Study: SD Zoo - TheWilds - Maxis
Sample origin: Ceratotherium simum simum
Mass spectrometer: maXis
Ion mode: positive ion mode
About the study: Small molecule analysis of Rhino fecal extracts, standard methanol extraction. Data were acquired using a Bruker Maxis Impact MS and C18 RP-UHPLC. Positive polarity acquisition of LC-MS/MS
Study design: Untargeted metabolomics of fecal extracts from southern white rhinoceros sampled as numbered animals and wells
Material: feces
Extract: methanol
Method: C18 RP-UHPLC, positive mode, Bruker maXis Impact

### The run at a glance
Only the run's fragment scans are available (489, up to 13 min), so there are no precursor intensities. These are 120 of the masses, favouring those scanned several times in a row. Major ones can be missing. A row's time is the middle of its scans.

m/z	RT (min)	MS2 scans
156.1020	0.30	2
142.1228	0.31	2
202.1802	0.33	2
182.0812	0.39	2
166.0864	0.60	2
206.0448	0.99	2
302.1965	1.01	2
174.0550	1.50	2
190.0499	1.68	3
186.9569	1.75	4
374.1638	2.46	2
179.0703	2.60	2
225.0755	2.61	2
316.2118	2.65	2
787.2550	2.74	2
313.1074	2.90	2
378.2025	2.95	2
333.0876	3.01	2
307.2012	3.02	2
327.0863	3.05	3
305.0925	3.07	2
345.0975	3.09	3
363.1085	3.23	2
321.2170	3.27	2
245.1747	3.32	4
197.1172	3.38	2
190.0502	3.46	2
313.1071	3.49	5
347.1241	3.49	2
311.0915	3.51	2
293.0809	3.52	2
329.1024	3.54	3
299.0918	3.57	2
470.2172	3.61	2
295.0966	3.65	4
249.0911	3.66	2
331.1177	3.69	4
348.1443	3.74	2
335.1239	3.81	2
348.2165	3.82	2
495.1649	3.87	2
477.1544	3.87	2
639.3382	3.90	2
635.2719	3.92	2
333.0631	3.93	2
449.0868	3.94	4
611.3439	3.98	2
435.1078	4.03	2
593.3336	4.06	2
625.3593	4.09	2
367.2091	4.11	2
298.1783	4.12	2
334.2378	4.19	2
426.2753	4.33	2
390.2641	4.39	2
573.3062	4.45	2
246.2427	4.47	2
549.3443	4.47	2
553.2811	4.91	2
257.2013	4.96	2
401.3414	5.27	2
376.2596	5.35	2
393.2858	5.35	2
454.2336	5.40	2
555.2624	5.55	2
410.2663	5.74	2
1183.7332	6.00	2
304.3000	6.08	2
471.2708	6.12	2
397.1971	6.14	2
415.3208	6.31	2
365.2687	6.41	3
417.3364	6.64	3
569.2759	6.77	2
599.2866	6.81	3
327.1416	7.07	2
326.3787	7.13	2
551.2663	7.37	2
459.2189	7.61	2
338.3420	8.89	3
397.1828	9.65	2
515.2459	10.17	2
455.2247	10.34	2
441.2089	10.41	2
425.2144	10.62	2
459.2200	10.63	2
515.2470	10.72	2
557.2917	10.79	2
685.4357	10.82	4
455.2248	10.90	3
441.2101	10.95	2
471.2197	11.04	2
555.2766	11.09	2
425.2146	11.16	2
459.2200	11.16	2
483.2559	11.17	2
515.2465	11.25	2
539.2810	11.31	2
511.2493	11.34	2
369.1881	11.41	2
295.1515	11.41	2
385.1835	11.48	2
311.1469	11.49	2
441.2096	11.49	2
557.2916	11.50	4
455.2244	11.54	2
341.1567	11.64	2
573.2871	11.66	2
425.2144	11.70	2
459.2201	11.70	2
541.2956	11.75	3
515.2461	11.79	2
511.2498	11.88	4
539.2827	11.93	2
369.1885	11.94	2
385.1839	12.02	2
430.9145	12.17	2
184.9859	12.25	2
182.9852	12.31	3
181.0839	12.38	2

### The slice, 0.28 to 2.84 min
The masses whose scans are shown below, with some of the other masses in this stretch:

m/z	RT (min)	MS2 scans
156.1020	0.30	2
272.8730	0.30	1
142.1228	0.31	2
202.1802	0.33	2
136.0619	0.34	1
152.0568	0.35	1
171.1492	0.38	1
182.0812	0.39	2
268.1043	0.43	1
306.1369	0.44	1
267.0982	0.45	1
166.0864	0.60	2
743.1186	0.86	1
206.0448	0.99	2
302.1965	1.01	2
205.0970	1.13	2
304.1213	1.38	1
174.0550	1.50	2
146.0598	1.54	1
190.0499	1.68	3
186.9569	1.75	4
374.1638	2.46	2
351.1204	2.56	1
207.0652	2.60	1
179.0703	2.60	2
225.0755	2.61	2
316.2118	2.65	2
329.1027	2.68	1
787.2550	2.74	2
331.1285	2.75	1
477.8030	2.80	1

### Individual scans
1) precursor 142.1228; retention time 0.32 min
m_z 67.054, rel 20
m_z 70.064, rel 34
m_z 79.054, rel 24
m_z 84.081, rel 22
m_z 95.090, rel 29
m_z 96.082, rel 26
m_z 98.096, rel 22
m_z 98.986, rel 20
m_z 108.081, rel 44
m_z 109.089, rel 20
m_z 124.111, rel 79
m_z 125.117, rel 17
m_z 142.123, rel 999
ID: Ion C8H16NO+, likely [M+H]+ of C8H15NO; structure open. Confidence 0.95.
Ranked candidates for C8H15NO [M+H]+:
  Laburnine, OCC1CCN2CCCC12: 33%
  other: 67%
Peaks:
  67.054 C5H7+ loss of C3H9NO
  70.064 C4H8N+ loss of C4H8O
  79.054 C6H7+
  84.081 C5H10N+ loss of C3H6O
  98.096 C6H12N+ loss of C2H4O
  108.081 C7H10N+
  142.123 precursor

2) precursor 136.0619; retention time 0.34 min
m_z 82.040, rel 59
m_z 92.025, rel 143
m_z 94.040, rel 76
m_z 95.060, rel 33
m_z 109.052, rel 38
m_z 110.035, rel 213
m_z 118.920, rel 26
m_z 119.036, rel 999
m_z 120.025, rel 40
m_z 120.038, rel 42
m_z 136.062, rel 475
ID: Ion formula C5H6N5+; adduct and structure open. Confidence 1.00. Class: Imidazopyrimidines.
Peaks:
  82.040 C3H4N3+ loss of C2H2N2
  92.025 C4H2N3+ loss of CH4N2
  94.040 C4H4N3+ loss of CH2N2
  119.036 C5H3N4+ loss of NH3
  136.062 precursor

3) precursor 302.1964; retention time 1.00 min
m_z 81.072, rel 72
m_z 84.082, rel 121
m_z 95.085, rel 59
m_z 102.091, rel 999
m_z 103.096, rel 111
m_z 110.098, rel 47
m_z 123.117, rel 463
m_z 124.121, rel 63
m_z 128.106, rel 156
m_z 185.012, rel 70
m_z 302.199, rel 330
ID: Tentatively CC1(C)CC(OC(=O)CCC(=O)O)CC(C)(C)N1CCO (C15H27NO5, [M+H]+). Confidence 0.65.
Ranked candidates for C15H27NO5 [M+H]+:
  CC1(C)CC(OC(=O)CCC(=O)O)CC(C)(C)N1CCO: 65%
  CC1(C)CC(O)CC(C)(C)N1CCOC(=O)CCC(=O)O: 5%
  CCON1C(C)(C)CC(OC(=O)CCC(=O)O)CC1(C)C: 4%
  CC(O)N1C(C)(C)CC(OC(=O)CCC(=O)O)CC1(C)C: 3%
  other: 23%
Peaks:
  95.085 C7H11+
  102.091 C5H12NO+
  123.117 C9H15+ loss of C6H13NO5
  128.106 C7H14NO+ loss of C8H14O4
  302.199 precursor

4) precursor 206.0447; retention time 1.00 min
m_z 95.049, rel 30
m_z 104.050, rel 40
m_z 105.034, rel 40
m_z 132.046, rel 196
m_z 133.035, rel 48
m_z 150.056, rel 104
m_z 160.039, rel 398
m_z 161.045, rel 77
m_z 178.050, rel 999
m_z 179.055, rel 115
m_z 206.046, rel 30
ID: C10H7NO4, seen as [M+H]+. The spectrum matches xanthurenic acid, O=C(O)c1cc(O)c2cccc(O)c2n1 (MSI level 2).
Peaks:
  104.050 C7H6N+ loss of C3H2O4
  160.039 C9H6NO2+ loss of CH2O2
  178.050 C9H8NO3+ loss of CO
  206.046 precursor

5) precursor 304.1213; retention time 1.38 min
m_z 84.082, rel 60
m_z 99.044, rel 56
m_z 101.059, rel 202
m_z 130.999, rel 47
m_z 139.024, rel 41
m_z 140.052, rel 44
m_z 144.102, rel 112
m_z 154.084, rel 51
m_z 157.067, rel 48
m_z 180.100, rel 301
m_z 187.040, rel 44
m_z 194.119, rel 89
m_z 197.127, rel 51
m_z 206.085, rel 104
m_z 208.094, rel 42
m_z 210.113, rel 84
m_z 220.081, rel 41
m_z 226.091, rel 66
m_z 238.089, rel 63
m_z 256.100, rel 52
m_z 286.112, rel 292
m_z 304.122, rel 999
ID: Mass differences fit H2O to 286.112. Small ions: 144.102 C7H14NO2+, 99.044 C5H7O2+.

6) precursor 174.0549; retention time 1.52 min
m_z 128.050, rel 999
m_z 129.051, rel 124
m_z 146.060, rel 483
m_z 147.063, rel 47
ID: Tentatively 2-quinolinecarboxylic acid, O=C(O)c1ccc2ccccc2n1 (C10H7NO2, [M+H]+). Confidence 0.64.
Ranked candidates for C10H7NO2 [M+H]+:
  2-quinolinecarboxylic acid, O=C(O)c1ccc2ccccc2n1: 64%
  other: 36%
Peaks:
  128.050 C9H6N+ loss of CH2O2
  146.060 C9H8NO+ loss of CO

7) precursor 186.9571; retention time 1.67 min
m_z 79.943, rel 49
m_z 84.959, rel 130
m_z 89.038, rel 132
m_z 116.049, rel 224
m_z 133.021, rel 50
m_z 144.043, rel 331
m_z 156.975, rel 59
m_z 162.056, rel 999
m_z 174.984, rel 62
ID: No annotation.

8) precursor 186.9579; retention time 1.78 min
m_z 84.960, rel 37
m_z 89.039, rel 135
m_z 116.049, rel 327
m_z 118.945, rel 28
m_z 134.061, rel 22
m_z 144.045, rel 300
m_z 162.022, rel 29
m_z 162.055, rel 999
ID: No confident match or formula.

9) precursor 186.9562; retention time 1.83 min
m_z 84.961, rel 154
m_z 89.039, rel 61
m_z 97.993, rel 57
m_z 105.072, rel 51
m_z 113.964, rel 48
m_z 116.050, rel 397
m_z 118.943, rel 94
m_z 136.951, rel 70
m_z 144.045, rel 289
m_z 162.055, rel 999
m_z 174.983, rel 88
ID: Unknown.

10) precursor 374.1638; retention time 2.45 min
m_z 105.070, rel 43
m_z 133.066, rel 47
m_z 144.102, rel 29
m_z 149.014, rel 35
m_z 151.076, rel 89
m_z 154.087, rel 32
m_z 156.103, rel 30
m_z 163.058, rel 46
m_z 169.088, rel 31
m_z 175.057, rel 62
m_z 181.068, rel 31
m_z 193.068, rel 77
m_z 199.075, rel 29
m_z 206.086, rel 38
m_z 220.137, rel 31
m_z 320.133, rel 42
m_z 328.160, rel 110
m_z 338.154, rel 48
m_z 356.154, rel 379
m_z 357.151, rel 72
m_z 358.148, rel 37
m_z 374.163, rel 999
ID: Ion C17H28NO6S+, likely [M+H]+ of C17H27NO6S; structure open. Confidence 0.71.
Peaks:
  105.070 C8H9+
  144.102 C7H14NO2+
  151.076 C9H11O2+
  154.087 C8H12NO2+
  163.058 C10H11S+
  181.068 C10H13OS+ loss of C7H15NO5
  193.068 C11H13OS+ loss of C6H15NO5
  199.075 C13H11O2+
  220.137 C10H22NO2S+ loss of C7H6O4
  320.133 C17H22NO3S+ loss of 3 H2O
  356.154 C17H26NO5S+ loss of H2O
  374.163 precursor

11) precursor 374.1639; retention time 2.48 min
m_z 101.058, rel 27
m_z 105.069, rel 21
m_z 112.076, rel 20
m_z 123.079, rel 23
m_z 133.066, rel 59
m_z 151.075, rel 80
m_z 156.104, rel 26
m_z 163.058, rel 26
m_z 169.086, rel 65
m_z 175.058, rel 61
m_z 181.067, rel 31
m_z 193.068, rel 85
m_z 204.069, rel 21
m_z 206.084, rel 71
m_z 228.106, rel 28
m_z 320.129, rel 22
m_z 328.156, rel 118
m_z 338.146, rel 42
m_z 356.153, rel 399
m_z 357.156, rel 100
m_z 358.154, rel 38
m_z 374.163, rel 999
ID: Ion C17H28NO6S+, likely [M+H]+ of C17H27NO6S; structure open. Confidence 0.72.
Peaks:
  105.069 C8H9+
  112.076 C6H10NO+
  133.066 C9H9O+
  151.075 C9H11O2+
  163.058 C10H11S+
  169.086 C9H13O3+
  175.058 C11H11S+
  193.068 C11H13OS+ loss of C6H15NO5
  204.069 C8H14NO3S+ loss of C9H14O3
  206.084 C8H16NO3S+ loss of C9H12O3
  228.106 C11H18NO2S+ loss of C6H10O4
  356.153 C17H26NO5S+ loss of H2O
  374.163 precursor

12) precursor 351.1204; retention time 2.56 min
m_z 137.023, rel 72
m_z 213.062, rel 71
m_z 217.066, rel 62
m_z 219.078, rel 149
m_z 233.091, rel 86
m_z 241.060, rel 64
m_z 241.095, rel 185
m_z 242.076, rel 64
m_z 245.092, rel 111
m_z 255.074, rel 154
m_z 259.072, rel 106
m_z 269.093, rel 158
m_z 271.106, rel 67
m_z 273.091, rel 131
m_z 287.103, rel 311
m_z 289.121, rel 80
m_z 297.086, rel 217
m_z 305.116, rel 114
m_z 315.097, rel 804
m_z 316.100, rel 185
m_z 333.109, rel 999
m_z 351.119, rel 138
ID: Ion C16H19N2O7+, likely [M+H]+ of C16H18N2O7; structure open. Confidence 0.86.
Peaks:
  137.023 C7H5O3+
  241.060 C13H9N2O3+
  241.095 C11H15NO5+•
  245.092 C13H13N2O3+ loss of C3H6O4
  255.074 C11H13NO6+•
  259.072 C13H11N2O4+ loss of C3H8O3
  269.093 C15H13N2O3+
  287.103 C15H15N2O4+ loss of CH2O2 + H2O
  297.086 C13H15NO7+•
  315.097 C16H15N2O5+ loss of 2 H2O
  333.109 C16H17N2O6+ loss of H2O
  351.119 precursor

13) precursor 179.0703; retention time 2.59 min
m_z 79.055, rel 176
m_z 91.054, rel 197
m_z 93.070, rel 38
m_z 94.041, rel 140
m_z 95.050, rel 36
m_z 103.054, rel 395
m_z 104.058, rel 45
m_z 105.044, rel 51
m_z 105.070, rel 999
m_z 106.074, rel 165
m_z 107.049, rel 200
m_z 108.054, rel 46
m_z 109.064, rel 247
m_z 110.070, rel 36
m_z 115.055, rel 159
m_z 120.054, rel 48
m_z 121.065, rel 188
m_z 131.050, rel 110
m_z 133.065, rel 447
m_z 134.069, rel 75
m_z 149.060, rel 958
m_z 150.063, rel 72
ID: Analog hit: 6-Methylcoumarin | Cc1ccc2oc(=O)ccc2c1 | [M+H]+ | delta +18.0106 | +H2O. That gives C10H11O3+. The link is tentative.
Peaks:
  79.055 C6H7+ loss of C4H4O3
  91.054 C7H7+ loss of C3H4O3
  103.054 C8H7+ loss of C2H4O3
  105.070 C8H9+ loss of C2H2O3
  107.049 C7H7O+ loss of C3H4O2
  109.064 C7H9O+ loss of C3H2O2
  115.055 C9H7+ loss of CH2O2 + H2O
  121.065 C8H9O+ loss of C2H2O2
  131.050 C9H7O+ loss of CH4O2
  133.065 C9H9O+ loss of CH2O2
  149.060 C9H9O2+ loss of CH2O

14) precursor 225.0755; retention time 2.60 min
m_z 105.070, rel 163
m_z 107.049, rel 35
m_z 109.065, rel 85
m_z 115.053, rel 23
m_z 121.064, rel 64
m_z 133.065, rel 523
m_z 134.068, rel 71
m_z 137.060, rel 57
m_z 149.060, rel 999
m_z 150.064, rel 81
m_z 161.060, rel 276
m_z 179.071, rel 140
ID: Ion C11H13O5+, likely [M+H]+ of C11H12O5; structure open. Confidence 0.99.
Peaks:
  105.070 C8H9+ loss of C3H4O5
  109.065 C7H9O+ loss of C4H4O4
  133.065 C9H9O+ loss of C2H4O4
  137.060 C8H9O2+ loss of C3H4O3
  149.060 C9H9O2+ loss of C2H4O3
  161.060 C10H9O2+ loss of CH2O2 + H2O
  179.071 C10H11O3+ loss of CH2O2

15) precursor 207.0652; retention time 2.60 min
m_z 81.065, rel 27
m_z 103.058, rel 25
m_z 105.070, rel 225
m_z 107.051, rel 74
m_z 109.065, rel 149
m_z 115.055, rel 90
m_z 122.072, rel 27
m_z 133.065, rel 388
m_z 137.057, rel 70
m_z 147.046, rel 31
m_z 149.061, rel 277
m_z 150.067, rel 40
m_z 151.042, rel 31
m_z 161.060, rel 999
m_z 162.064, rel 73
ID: Appears at about the same time as scan 14, and together they fit one molecule, C11H12O5, as [M+H]+ there and [M+H-H2O]+ here. That would make the ion C11H11O4+.
Peaks:
  105.070 C8H9+ loss of C3H2O4
  109.065 C7H9O+ loss of C4H2O3
  115.055 C9H7+ loss of C2H4O4
  133.065 C9H9O+ loss of C2H2O3
  149.061 C9H9O2+ loss of C2H2O2
  161.060 C10H9O2+ loss of CH2O2

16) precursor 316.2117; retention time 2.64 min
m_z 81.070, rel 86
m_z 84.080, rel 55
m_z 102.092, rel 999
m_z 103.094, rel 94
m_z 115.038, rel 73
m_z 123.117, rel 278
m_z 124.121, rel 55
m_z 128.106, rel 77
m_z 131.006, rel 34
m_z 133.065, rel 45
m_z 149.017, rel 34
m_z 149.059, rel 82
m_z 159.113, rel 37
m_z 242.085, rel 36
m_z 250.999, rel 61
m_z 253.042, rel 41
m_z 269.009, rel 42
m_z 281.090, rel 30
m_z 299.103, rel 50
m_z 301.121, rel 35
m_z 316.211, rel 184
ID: Ion C16H30NO5+, likely [M+H]+ of C16H29NO5; structure open. Confidence 0.89.
Ranked candidates for C16H29NO5 [M+H]+:
  COC(=O)CCC(=O)OCCN1C(C)(C)CC(O)CC1(C)C: 11%
  CC1(C)CC(OC(=O)CCCC(=O)O)CC(C)(C)N1CCO (in silico): 3%
  COC(=O)CCC(=O)OC1CC(C)(C)N(CCO)C(C)(C)C1 (in silico): 3%
  other: 83%
Peaks:
  81.070 C6H9+
  84.080 C5H10N+
  102.092 C5H12NO+
  115.038 C5H7O3+
  123.117 C9H15+ loss of C7H15NO5
  133.065 C9H9O+
  149.059 C9H9O2+
  316.211 precursor

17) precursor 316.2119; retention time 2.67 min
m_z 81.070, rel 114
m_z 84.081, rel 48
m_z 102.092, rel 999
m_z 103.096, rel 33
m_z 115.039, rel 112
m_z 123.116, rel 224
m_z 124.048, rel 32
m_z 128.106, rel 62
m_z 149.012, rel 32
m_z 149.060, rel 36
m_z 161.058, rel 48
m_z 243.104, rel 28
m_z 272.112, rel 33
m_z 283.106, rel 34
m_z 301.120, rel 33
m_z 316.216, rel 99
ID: Ion C16H30NO5+, likely [M+H]+ of C16H29NO5; structure open. Confidence 0.89.
Ranked candidates for C16H29NO5 [M+H]+:
  COC(=O)CCC(=O)OCCN1C(C)(C)CC(O)CC1(C)C: 11%
  CC1(C)CC(OC(=O)CCCC(=O)O)CC(C)(C)N1CCO (in silico): 3%
  COC(=O)CCC(=O)OC1CC(C)(C)N(CCO)C(C)(C)C1 (in silico): 3%
  other: 83%
Peaks:
  81.070 C6H9+
  84.081 C5H10N+
  102.092 C5H12NO+
  115.039 C5H7O3+
  123.116 C9H15+ loss of C7H15NO5
  128.106 C7H14NO+ loss of C9H16O4
  316.216 precursor

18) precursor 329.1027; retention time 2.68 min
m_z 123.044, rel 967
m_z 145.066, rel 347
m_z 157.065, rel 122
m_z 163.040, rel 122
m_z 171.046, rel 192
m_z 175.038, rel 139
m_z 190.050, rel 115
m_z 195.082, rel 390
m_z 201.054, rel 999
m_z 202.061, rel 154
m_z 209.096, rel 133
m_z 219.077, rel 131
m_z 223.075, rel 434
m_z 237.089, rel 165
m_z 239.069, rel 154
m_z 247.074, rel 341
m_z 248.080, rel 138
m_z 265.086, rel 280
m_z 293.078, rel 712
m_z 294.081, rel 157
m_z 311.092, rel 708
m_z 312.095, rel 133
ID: Mass differences fit H2O to 311.092, CH2O2 + H2O to 265.086.

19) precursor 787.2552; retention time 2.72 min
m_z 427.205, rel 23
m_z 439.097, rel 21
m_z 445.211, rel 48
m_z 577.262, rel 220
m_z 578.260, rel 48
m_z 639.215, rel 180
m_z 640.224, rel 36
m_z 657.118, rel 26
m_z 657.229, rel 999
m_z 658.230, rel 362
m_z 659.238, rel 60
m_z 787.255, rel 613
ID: Tentative composition C31H44N6O16P+. Confidence 0.86.

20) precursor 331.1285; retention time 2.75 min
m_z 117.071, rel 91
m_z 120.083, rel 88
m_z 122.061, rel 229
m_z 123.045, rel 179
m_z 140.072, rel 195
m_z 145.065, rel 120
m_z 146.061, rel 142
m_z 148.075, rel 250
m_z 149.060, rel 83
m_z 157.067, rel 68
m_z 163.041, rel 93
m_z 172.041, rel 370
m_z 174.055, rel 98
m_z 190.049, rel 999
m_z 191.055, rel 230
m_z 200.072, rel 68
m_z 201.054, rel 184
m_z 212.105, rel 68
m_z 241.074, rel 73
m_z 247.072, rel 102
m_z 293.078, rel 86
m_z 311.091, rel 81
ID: [M+H]+ of C17H18N2O5, probably CCOC(=O)C1=C(N)Oc2ccccc2C1C(C#N)C(=O)OCC. Confidence 0.70.
Ranked candidates for C17H18N2O5 [M+H]+:
  CCOC(=O)C1=C(N)Oc2ccccc2C1C(C#N)C(=O)OCC: 70%
  other: 30%
Peaks:
  122.061 C7H8NO+
  140.072 C7H10NO2+ loss of C10H9NO3
  145.065 C10H9O+ loss of C7H10N2O4
  148.075 C9H10NO+ loss of C8H9NO4
  149.060 C9H9O2+ loss of C8H10N2O3
  174.055 C10H8NO2+ loss of C7H11NO3
  190.049 C10H8NO3+ loss of C7H11NO2
  200.072 C12H10NO2+ loss of C5H9NO3
  201.054 C12H9O3+ loss of C5H10N2O2
  247.072 C12H11N2O4+ loss of C5H8O

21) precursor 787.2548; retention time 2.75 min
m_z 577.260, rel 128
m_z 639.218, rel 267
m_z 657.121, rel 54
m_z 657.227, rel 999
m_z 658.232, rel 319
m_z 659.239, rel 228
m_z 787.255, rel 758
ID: Tentative composition C31H44N6O16P+.

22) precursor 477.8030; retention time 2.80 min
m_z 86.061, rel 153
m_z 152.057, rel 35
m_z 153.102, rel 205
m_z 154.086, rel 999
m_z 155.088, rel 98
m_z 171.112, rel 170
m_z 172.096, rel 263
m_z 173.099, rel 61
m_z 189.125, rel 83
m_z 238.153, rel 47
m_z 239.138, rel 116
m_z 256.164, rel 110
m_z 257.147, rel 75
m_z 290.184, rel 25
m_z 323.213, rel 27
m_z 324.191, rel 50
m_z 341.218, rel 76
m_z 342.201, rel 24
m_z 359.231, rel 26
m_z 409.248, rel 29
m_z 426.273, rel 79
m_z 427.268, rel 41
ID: Small ions: 154.086 C8H12NO2+, 86.061 C4H8NO+.

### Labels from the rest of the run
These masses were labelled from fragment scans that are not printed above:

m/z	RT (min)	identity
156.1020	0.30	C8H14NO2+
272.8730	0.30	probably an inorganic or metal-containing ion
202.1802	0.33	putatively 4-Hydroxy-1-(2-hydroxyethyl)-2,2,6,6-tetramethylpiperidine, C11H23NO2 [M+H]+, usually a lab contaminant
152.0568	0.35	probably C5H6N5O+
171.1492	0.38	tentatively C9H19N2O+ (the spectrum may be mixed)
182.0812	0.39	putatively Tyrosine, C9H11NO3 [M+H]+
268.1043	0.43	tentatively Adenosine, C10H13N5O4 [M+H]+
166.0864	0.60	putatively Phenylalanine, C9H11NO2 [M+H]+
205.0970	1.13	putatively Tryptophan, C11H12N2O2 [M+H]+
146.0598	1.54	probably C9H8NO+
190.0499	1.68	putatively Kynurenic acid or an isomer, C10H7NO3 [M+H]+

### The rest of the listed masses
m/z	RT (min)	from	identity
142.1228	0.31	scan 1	probably C8H15NO [M+H]+
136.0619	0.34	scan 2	C5H6N5+
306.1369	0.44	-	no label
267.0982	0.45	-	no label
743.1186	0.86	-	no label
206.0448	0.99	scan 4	putatively xanthurenic acid, C10H7NO4 [M+H]+
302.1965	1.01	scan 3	tentatively CC1(C)CC(OC(=O)CCC(=O)O)CC(C)(C)N1CCO, C15H27NO5 [M+H]+, usually a lab contaminant
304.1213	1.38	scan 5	no label
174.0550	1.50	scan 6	tentatively 2-quinolinecarboxylic acid, C10H7NO2 [M+H]+
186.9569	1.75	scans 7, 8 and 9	no label
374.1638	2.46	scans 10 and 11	probably C17H27NO6S [M+H]+
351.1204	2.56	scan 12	probably C16H18N2O7 [M+H]+
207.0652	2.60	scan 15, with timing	probably [M+H-H2O]+ of the molecule that gives 225.0755 (C11H12O5)
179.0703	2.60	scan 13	C10H11O3+
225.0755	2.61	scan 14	probably C11H12O5 [M+H]+
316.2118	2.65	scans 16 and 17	probably C16H29NO5 [M+H]+
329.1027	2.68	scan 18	no label
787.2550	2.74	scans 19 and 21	tentatively C31H44N6O16P+
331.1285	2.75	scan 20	likely CCOC(=O)C1=C(N)Oc2ccccc2C1C(C#N)C(=O)OCC, C17H18N2O5 [M+H]+
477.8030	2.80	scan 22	no label

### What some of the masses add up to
- At 2.61 min, 2 masses probably come from one molecule, C11H12O5: 225.0755 [M+H]+ and 207.0652 [M+H-H2O]+.